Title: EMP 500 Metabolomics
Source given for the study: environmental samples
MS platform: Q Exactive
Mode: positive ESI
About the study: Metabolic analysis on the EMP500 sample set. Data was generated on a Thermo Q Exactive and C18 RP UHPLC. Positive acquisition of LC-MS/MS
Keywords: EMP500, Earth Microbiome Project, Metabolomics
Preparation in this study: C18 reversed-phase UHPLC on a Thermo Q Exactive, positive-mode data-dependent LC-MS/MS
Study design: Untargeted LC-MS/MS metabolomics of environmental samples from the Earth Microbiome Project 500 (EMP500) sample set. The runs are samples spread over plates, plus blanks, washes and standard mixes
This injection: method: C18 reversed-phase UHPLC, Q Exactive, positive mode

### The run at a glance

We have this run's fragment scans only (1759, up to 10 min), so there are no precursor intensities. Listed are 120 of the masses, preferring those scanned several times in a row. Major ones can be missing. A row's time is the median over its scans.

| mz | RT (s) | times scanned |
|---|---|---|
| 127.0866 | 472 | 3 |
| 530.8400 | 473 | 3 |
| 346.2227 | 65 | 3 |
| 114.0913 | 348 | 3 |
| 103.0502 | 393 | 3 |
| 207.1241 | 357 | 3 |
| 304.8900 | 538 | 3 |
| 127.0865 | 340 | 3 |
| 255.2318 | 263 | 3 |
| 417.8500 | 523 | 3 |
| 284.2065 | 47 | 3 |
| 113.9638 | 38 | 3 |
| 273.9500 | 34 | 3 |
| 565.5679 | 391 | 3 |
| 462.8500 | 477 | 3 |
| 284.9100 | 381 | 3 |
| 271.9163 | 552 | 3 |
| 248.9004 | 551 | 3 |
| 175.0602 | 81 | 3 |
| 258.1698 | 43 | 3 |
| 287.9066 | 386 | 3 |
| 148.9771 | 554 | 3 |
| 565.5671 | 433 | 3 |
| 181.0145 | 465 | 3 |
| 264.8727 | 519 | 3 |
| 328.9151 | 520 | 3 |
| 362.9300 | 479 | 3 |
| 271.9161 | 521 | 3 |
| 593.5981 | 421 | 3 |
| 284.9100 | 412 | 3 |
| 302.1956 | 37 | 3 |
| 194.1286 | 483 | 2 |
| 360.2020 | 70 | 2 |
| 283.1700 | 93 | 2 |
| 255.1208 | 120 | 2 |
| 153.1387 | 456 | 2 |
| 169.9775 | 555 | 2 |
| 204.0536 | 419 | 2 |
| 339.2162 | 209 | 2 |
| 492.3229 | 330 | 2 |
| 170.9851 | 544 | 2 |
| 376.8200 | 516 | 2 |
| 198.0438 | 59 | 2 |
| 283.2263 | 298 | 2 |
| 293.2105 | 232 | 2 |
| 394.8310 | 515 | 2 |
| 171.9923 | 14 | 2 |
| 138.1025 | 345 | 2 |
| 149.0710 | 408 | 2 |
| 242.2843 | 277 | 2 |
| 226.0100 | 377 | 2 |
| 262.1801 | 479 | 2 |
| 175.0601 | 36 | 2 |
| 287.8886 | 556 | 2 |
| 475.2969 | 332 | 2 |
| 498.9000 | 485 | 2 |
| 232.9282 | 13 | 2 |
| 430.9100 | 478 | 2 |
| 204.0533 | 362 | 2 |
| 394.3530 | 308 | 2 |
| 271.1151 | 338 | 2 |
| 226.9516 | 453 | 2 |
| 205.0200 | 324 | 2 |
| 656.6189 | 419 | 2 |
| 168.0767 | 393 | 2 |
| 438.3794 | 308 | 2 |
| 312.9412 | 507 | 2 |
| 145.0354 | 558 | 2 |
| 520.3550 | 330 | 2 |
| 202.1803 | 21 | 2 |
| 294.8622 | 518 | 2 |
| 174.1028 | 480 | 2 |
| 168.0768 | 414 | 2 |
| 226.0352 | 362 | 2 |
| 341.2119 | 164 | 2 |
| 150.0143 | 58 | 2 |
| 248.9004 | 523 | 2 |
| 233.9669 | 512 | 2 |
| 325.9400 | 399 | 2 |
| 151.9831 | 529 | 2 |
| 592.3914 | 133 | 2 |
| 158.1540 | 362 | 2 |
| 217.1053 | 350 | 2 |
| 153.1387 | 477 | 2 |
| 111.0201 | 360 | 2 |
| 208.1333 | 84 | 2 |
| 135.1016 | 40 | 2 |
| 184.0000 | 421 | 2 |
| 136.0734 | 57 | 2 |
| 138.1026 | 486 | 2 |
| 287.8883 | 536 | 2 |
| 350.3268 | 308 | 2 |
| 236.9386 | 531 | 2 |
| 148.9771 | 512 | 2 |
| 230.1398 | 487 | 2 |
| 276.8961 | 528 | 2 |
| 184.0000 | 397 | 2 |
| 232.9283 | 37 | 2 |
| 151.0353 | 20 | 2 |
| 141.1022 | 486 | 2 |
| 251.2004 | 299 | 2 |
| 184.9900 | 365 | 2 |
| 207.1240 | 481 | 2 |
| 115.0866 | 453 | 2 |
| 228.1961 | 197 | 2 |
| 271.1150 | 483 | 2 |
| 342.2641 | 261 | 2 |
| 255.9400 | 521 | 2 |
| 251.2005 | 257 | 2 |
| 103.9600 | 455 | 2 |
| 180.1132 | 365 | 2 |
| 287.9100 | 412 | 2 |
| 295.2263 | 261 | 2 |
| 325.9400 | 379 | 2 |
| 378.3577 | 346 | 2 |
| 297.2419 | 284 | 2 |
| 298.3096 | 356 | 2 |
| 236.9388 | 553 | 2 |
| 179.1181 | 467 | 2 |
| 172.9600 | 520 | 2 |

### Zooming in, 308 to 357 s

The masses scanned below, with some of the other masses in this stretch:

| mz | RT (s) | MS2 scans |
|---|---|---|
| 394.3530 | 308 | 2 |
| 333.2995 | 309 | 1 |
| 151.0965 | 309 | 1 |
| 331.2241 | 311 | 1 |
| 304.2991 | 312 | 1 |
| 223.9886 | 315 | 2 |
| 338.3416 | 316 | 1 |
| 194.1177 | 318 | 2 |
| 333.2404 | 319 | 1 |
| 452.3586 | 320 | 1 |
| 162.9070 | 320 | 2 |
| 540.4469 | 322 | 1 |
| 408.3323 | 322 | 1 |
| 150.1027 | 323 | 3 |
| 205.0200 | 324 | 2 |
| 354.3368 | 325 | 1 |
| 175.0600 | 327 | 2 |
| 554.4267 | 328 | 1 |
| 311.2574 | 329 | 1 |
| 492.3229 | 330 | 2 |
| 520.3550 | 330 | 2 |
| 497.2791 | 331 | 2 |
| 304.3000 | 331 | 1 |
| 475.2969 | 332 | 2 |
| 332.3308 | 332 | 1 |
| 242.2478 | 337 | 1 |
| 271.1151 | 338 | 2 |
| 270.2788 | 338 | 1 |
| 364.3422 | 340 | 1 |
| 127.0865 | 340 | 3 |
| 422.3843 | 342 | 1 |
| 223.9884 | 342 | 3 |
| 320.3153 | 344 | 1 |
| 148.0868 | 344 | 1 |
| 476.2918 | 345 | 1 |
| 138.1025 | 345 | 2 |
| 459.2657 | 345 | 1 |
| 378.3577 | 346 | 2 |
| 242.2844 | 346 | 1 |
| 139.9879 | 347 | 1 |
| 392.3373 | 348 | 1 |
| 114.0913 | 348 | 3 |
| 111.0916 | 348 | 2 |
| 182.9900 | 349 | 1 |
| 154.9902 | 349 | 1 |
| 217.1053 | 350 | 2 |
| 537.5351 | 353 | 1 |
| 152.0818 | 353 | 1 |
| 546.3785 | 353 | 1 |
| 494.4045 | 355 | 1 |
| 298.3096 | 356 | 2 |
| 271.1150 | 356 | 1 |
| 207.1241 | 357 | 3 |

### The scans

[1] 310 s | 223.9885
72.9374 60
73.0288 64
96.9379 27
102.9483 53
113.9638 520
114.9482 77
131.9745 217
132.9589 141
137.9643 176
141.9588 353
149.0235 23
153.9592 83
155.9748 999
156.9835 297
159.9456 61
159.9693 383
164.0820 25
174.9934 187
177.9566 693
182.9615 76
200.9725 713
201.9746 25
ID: Reads as inorganic or metal-containing ion.

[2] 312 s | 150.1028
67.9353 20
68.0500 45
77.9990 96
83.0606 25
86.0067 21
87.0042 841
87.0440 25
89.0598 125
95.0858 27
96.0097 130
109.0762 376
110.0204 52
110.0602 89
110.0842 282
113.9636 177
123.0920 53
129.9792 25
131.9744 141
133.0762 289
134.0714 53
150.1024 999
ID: The ion is C8H12N3+. A better scan would help confirm this.

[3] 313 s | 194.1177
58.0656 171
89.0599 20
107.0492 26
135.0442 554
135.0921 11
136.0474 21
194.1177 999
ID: C11H16NO2+; most likely C11H16NO2 as [M]+. No structure assigned.
Structure candidates for C11H16NO2 [M]+, most likely first: (4-carboxyphenyl)methyl-trimethylazanium, C[N+](C)(C)Cc1ccc(C(=O)O)cc1, p=57%; (3-carboxyphenyl)methyl-trimethylazanium, C[N+](C)(C)Cc1cccc(C(=O)O)c1, p=6%; not listed, p=37%
Peak assignments: 194.1177 C11H16NO2+ precursor; 135.0442 C8H7O2+ (C3H9N lost); 107.0492 C7H7O+ (C4H9NO lost); 58.0656 C3H8N+

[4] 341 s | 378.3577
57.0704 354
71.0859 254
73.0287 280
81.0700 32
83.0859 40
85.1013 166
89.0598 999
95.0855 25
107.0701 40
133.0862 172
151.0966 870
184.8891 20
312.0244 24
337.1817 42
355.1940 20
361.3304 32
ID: [M+NH4]+ of C21H44O4; probably 2-[2-(2-pentadecoxyethoxy)ethoxy]ethanol, CCCCCCCCCCCCCCCOCCOCCOCCO or a near isomer.
Peak assignments: 151.0966 C6H15O4+; 85.1013 C6H13+; 73.0287 C3H5O2+; 71.0859 C5H11+; 57.0704 C4H9+

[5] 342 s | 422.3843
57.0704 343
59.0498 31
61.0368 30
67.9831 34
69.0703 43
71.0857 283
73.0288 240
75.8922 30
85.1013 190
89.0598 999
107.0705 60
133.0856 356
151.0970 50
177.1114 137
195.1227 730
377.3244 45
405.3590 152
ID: [M+NH4]+ of C23H48O5; probably 2-[2-[2-(2-pentadecoxyethoxy)ethoxy]ethoxy]ethanol, CCCCCCCCCCCCCCCOCCOCCOCCOCCO or a near isomer.
Peak assignments: 405.3590 C23H49O5+ (NH3 lost); 377.3244 C21H45O5+ (C2H7N lost); 195.1227 C8H19O5+; 151.0970 C6H15O4+; 107.0705 C4H11O3+; 85.1013 C6H13+; 73.0288 C3H5O2+; 71.0857 C5H11+; 69.0703 C5H9+; 57.0704 C4H9+

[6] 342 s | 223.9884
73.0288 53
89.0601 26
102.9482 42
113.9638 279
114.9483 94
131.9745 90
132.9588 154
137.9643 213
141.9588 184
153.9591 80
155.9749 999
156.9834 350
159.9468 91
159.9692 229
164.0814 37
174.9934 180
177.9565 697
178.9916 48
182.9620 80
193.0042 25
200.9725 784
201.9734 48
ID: Reads as inorganic or metal-containing ion.

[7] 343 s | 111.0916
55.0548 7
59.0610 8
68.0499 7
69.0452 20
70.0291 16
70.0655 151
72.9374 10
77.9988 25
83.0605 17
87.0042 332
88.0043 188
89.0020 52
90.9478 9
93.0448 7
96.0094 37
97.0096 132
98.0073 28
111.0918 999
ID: Tentative composition C6H11N2+. This spectrum alone may not be enough to confirm it.

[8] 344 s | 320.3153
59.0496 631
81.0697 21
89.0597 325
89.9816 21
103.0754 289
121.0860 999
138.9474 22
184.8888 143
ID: [M+NH4]+ of C18H38O3; probably 1-[2-(2-methoxyethoxy)ethoxy]tridecane, CCCCCCCCCCCCCOCCOCCOC or a near isomer.
Peak assignments: 121.0860 C5H13O3+; 103.0754 C5H11O2+; 59.0496 C3H7O+

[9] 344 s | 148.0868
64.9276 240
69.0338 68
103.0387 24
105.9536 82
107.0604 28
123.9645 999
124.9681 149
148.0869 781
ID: The ion is C8H10N3+. A better scan would help confirm this. Some main peaks are unassigned, so the spectrum may be mixed.

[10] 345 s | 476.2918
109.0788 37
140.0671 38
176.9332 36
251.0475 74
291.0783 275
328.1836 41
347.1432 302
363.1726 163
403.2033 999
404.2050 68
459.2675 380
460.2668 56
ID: Neutral losses: NH3 to 459.2675. Formula candidates: C26H42N3O3S+ 0.18; C27H43NO4P+ 0.17.

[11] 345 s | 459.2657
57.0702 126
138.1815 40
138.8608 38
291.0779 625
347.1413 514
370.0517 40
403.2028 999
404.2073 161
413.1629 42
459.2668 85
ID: Tentative composition C27H40O4P+.
Peak assignments: 459.2668 C27H40O4P+ precursor; 403.2028 C23H32O4P+ (C4H8 lost); 347.1413 C19H24O4P+; 291.0779 C15H16O4P+; 57.0702 C4H9+

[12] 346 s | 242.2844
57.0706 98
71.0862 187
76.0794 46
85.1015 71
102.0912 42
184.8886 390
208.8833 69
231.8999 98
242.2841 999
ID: The ion is C16H36N+.

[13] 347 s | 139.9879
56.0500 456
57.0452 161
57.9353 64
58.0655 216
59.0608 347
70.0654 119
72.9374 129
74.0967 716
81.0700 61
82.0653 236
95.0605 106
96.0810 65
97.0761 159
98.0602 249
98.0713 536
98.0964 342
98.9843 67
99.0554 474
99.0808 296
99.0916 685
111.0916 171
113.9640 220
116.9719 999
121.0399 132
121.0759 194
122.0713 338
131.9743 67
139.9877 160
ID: Unassigned.

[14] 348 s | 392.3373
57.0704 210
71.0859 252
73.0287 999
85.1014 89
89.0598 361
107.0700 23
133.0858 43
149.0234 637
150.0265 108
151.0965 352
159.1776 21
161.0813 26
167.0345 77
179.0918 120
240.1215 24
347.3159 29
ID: C21H46NO5+; most likely C21H42O5 as [M+NH4]+. No structure assigned.
Structure candidates for C21H42O5 [M+NH4]+, most likely first: CCCCCCCCCCCCCCOCCOCCOCCOC=O (in silico), p=19%; not listed, p=81%
Peak assignments: 179.0918 C7H15O5+; 151.0965 C6H15O4+; 85.1014 C6H13+; 73.0287 C3H5O2+; 71.0859 C5H11+; 57.0704 C4H9+

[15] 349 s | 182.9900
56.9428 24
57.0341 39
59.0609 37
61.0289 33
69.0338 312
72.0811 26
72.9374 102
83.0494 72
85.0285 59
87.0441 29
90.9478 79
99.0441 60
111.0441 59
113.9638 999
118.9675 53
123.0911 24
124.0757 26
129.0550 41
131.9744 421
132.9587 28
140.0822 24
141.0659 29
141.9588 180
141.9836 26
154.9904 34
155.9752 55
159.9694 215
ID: Reads as inorganic or metal-containing ion. A better scan would help confirm this.

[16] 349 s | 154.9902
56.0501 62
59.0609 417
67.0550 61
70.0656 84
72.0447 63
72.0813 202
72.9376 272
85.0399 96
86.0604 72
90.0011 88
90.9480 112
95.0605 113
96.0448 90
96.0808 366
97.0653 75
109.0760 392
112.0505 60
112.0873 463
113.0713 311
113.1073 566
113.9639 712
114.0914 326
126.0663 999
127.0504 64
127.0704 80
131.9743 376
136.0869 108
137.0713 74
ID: Probably not a sample metabolite as such: iron adduct ion, FeC4H7N2O+.

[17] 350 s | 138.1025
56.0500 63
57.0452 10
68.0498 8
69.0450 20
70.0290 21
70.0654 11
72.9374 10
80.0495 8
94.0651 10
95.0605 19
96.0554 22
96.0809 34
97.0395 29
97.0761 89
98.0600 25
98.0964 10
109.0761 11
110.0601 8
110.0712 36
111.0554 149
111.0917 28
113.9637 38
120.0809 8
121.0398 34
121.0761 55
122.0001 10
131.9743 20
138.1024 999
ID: Tentative composition C7H12N3+.
Peak assignments: 138.1024 C7H12N3+ precursor; 121.0761 C7H9N2+ (NH3 lost); 111.0917 C6H11N2+ (HCN lost); 110.0712 C5H8N3+ (C2H4 lost); 109.0761 C6H9N2+ (CH3N lost); 98.0964 C6H12N+ (CN2 lost); 97.0761 C5H9N2+ (C2H3N lost); 96.0809 C6H10N+ (CH2N2 lost); 96.0554 C4H6N3+ (C3H6 lost); 95.0605 C5H7N2+ (C2H5N lost); 94.0651 C6H8N+ (CH4N2 lost); 80.0495 C5H6N+ (C2H6N2 lost); 70.0654 C4H8N+ (C3H4N2 lost); 69.0450 C3H5N2+ (C4H7N lost); 68.0498 C4H6N+ (C3H6N2 lost); 57.0452 C2H5N2+ (C5H7N lost); 56.0500 C3H6N+ (C4H6N2 lost)

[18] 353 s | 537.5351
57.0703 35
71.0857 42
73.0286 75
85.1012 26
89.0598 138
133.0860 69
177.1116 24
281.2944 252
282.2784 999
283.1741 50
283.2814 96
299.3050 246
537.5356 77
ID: [M+H]+ of C34H68N2O2; a weak lead is N-[2-(hexadecanoylamino)ethyl]hexadecanamide, CCCCCCCCCCCCCCCC(=O)NCCNC(=O)CCCCCCCCCCCCCCC or something close to it.
Peak assignments: 537.5356 C34H69N2O2+ precursor; 299.3050 C18H39N2O+; 282.2784 C18H36NO+; 281.2944 C18H37N2+; 73.0286 C3H5O2+; 71.0857 C5H11+

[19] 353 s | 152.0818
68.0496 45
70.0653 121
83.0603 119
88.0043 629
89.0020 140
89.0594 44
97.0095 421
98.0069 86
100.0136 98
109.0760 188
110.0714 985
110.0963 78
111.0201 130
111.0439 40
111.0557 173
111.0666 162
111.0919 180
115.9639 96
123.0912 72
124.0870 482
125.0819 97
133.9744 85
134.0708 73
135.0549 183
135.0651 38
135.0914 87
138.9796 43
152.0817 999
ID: Tentative composition C7H10N3O+.
Structure candidates for C7H11N3O2 [M+H-H2O]+, most likely first: 1-Methyl-L-histidine, Cn1cnc(CC(N)C(=O)O)c1, p=21%; 3-amino-4-(1H-imidazol-5-yl)butanoic acid, NC(CC(=O)O)Cc1cnc[nH]1, p=6%; not listed, p=73%
Peak assignments: 152.0817 C7H10N3O+ precursor; 135.0549 C7H7N2O+ (NH3 lost); 134.0708 C7H8N3+ (H2O lost); 124.0870 C6H10N3+ (CO lost); 111.0557 C5H7N2O+ (C2H3N lost); 110.0714 C5H8N3+ (C2H2O lost); 109.0760 C6H9N2+ (HNCO lost); 83.0603 C4H7N2+ (C3H3NO lost); 70.0653 C4H8N+ (C3H2N2O lost); 68.0496 C4H6N+ (C3H4N2O lost)

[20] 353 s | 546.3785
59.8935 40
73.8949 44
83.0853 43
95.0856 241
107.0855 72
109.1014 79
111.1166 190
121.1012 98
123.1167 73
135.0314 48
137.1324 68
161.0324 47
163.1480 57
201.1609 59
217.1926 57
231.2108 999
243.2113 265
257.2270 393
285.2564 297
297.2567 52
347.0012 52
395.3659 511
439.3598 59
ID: The ion is C32H52NO6+. A better scan would help confirm this.
Peak assignments: 439.3598 C30H47O2+; 395.3659 C29H47+; 297.2567 C22H33+; 285.2564 C21H33+; 257.2270 C19H29+; 243.2113 C18H27+; 231.2108 C17H27+; 163.1480 C12H19+; 137.1324 C10H17+; 123.1167 C9H15+; 121.1012 C9H13+; 111.1166 C8H15+; 109.1014 C8H13+; 107.0855 C8H11+; 95.0856 C7H11+; 83.0853 C6H11+

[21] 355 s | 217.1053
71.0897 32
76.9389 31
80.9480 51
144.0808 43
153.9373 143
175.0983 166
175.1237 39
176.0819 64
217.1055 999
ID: Reads as inorganic or metal-containing ion. A better scan would help confirm this.

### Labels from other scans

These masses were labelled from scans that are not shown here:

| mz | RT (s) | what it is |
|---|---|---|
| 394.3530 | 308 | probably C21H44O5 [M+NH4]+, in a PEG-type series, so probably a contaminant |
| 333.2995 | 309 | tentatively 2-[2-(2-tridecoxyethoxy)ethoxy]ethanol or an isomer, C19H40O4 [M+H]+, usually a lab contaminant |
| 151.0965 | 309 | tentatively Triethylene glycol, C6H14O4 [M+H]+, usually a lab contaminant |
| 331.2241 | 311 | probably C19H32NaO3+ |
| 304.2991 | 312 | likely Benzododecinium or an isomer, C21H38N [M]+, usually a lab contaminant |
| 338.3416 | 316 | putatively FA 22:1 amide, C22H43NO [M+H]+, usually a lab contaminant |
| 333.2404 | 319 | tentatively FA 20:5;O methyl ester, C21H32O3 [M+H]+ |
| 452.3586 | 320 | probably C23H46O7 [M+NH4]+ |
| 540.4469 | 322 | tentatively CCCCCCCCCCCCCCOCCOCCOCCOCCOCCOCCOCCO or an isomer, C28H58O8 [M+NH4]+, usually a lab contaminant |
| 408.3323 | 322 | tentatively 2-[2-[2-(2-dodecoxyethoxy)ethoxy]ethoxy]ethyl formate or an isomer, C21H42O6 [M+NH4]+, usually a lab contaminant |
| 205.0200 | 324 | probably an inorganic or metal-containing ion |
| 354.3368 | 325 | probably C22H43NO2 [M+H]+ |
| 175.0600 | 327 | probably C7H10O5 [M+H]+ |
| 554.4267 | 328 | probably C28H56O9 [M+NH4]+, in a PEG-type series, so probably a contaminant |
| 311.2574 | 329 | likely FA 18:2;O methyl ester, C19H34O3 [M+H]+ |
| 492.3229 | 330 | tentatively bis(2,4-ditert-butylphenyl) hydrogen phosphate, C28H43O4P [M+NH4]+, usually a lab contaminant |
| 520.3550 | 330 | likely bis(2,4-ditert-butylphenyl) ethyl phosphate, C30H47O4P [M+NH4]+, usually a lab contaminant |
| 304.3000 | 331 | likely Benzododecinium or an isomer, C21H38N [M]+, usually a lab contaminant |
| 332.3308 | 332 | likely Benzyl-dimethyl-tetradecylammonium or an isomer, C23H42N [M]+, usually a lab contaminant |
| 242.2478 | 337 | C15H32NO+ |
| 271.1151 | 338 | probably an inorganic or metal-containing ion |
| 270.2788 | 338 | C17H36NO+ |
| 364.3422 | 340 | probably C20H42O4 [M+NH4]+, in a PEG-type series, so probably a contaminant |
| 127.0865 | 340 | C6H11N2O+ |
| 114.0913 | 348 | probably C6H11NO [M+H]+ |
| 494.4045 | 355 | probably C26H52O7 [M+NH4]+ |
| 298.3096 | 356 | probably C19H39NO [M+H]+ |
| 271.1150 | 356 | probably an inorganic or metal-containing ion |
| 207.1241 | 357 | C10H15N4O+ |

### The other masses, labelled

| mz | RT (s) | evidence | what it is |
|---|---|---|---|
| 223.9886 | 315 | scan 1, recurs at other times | probably an inorganic or metal-containing ion (perhaps background, or a peak's tail) |
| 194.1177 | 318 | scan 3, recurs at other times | probably C11H16NO2 [M]+ (perhaps background, or a peak's tail) |
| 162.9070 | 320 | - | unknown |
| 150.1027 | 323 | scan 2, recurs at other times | probably C8H12N3+ (perhaps background, or a peak's tail) |
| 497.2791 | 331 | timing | probably [M+Na]+ of the molecule that gives 492.3229 (C28H43O4P), usually a lab contaminant |
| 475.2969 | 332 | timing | probably [M+H]+ of the molecule that gives 492.3229 (C28H43O4P), usually a lab contaminant |
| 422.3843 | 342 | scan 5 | likely 2-[2-[2-(2-pentadecoxyethoxy)ethoxy]ethoxy]ethanol or an isomer, C23H48O5 [M+NH4]+, usually a lab contaminant |
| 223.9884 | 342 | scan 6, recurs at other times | probably an inorganic or metal-containing ion (perhaps background, or a peak's tail) |
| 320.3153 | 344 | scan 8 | likely 1-[2-(2-methoxyethoxy)ethoxy]tridecane or an isomer, C18H38O3 [M+NH4]+, though it lies in a PEG-type series |
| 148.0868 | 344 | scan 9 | probably C8H10N3+ (the spectrum may be mixed) |
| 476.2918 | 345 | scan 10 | unknown |
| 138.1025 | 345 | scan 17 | tentatively C7H12N3+ |
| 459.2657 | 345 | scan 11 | tentatively C27H40O4P+ |
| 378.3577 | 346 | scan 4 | likely 2-[2-(2-pentadecoxyethoxy)ethoxy]ethanol or an isomer, C21H44O4 [M+NH4]+, usually a lab contaminant |
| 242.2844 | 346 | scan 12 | probably C16H36N+ |
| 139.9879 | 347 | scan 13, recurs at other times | unknown (perhaps background, or a peak's tail) |
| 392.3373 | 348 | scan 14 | probably C21H42O5 [M+NH4]+, in a PEG-type series, so probably a contaminant |
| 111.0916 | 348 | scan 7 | tentatively C6H11N2+ |
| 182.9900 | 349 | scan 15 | probably an inorganic or metal-containing ion |
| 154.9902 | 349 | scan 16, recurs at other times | probably an iron adduct ion (perhaps background, or a peak's tail) |
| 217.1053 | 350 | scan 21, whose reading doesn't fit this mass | unknown |
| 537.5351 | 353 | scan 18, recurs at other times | tentatively N-[2-(hexadecanoylamino)ethyl]hexadecanamide or an isomer, C34H68N2O2 [M+H]+, usually a lab contaminant (perhaps background, or a peak's tail) |
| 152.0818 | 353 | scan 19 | tentatively C7H10N3O+ |
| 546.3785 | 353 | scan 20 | probably C32H52NO6+ |

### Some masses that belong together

- At 330 s, 3 masses probably come from one molecule, tentatively bis(2,4-ditert-butylphenyl) hydrogen phosphate (C28H43O4P), usually a lab contaminant: 492.3229 [M+NH4]+, 475.2969 [M+H]+ and 497.2791 [M+Na]+.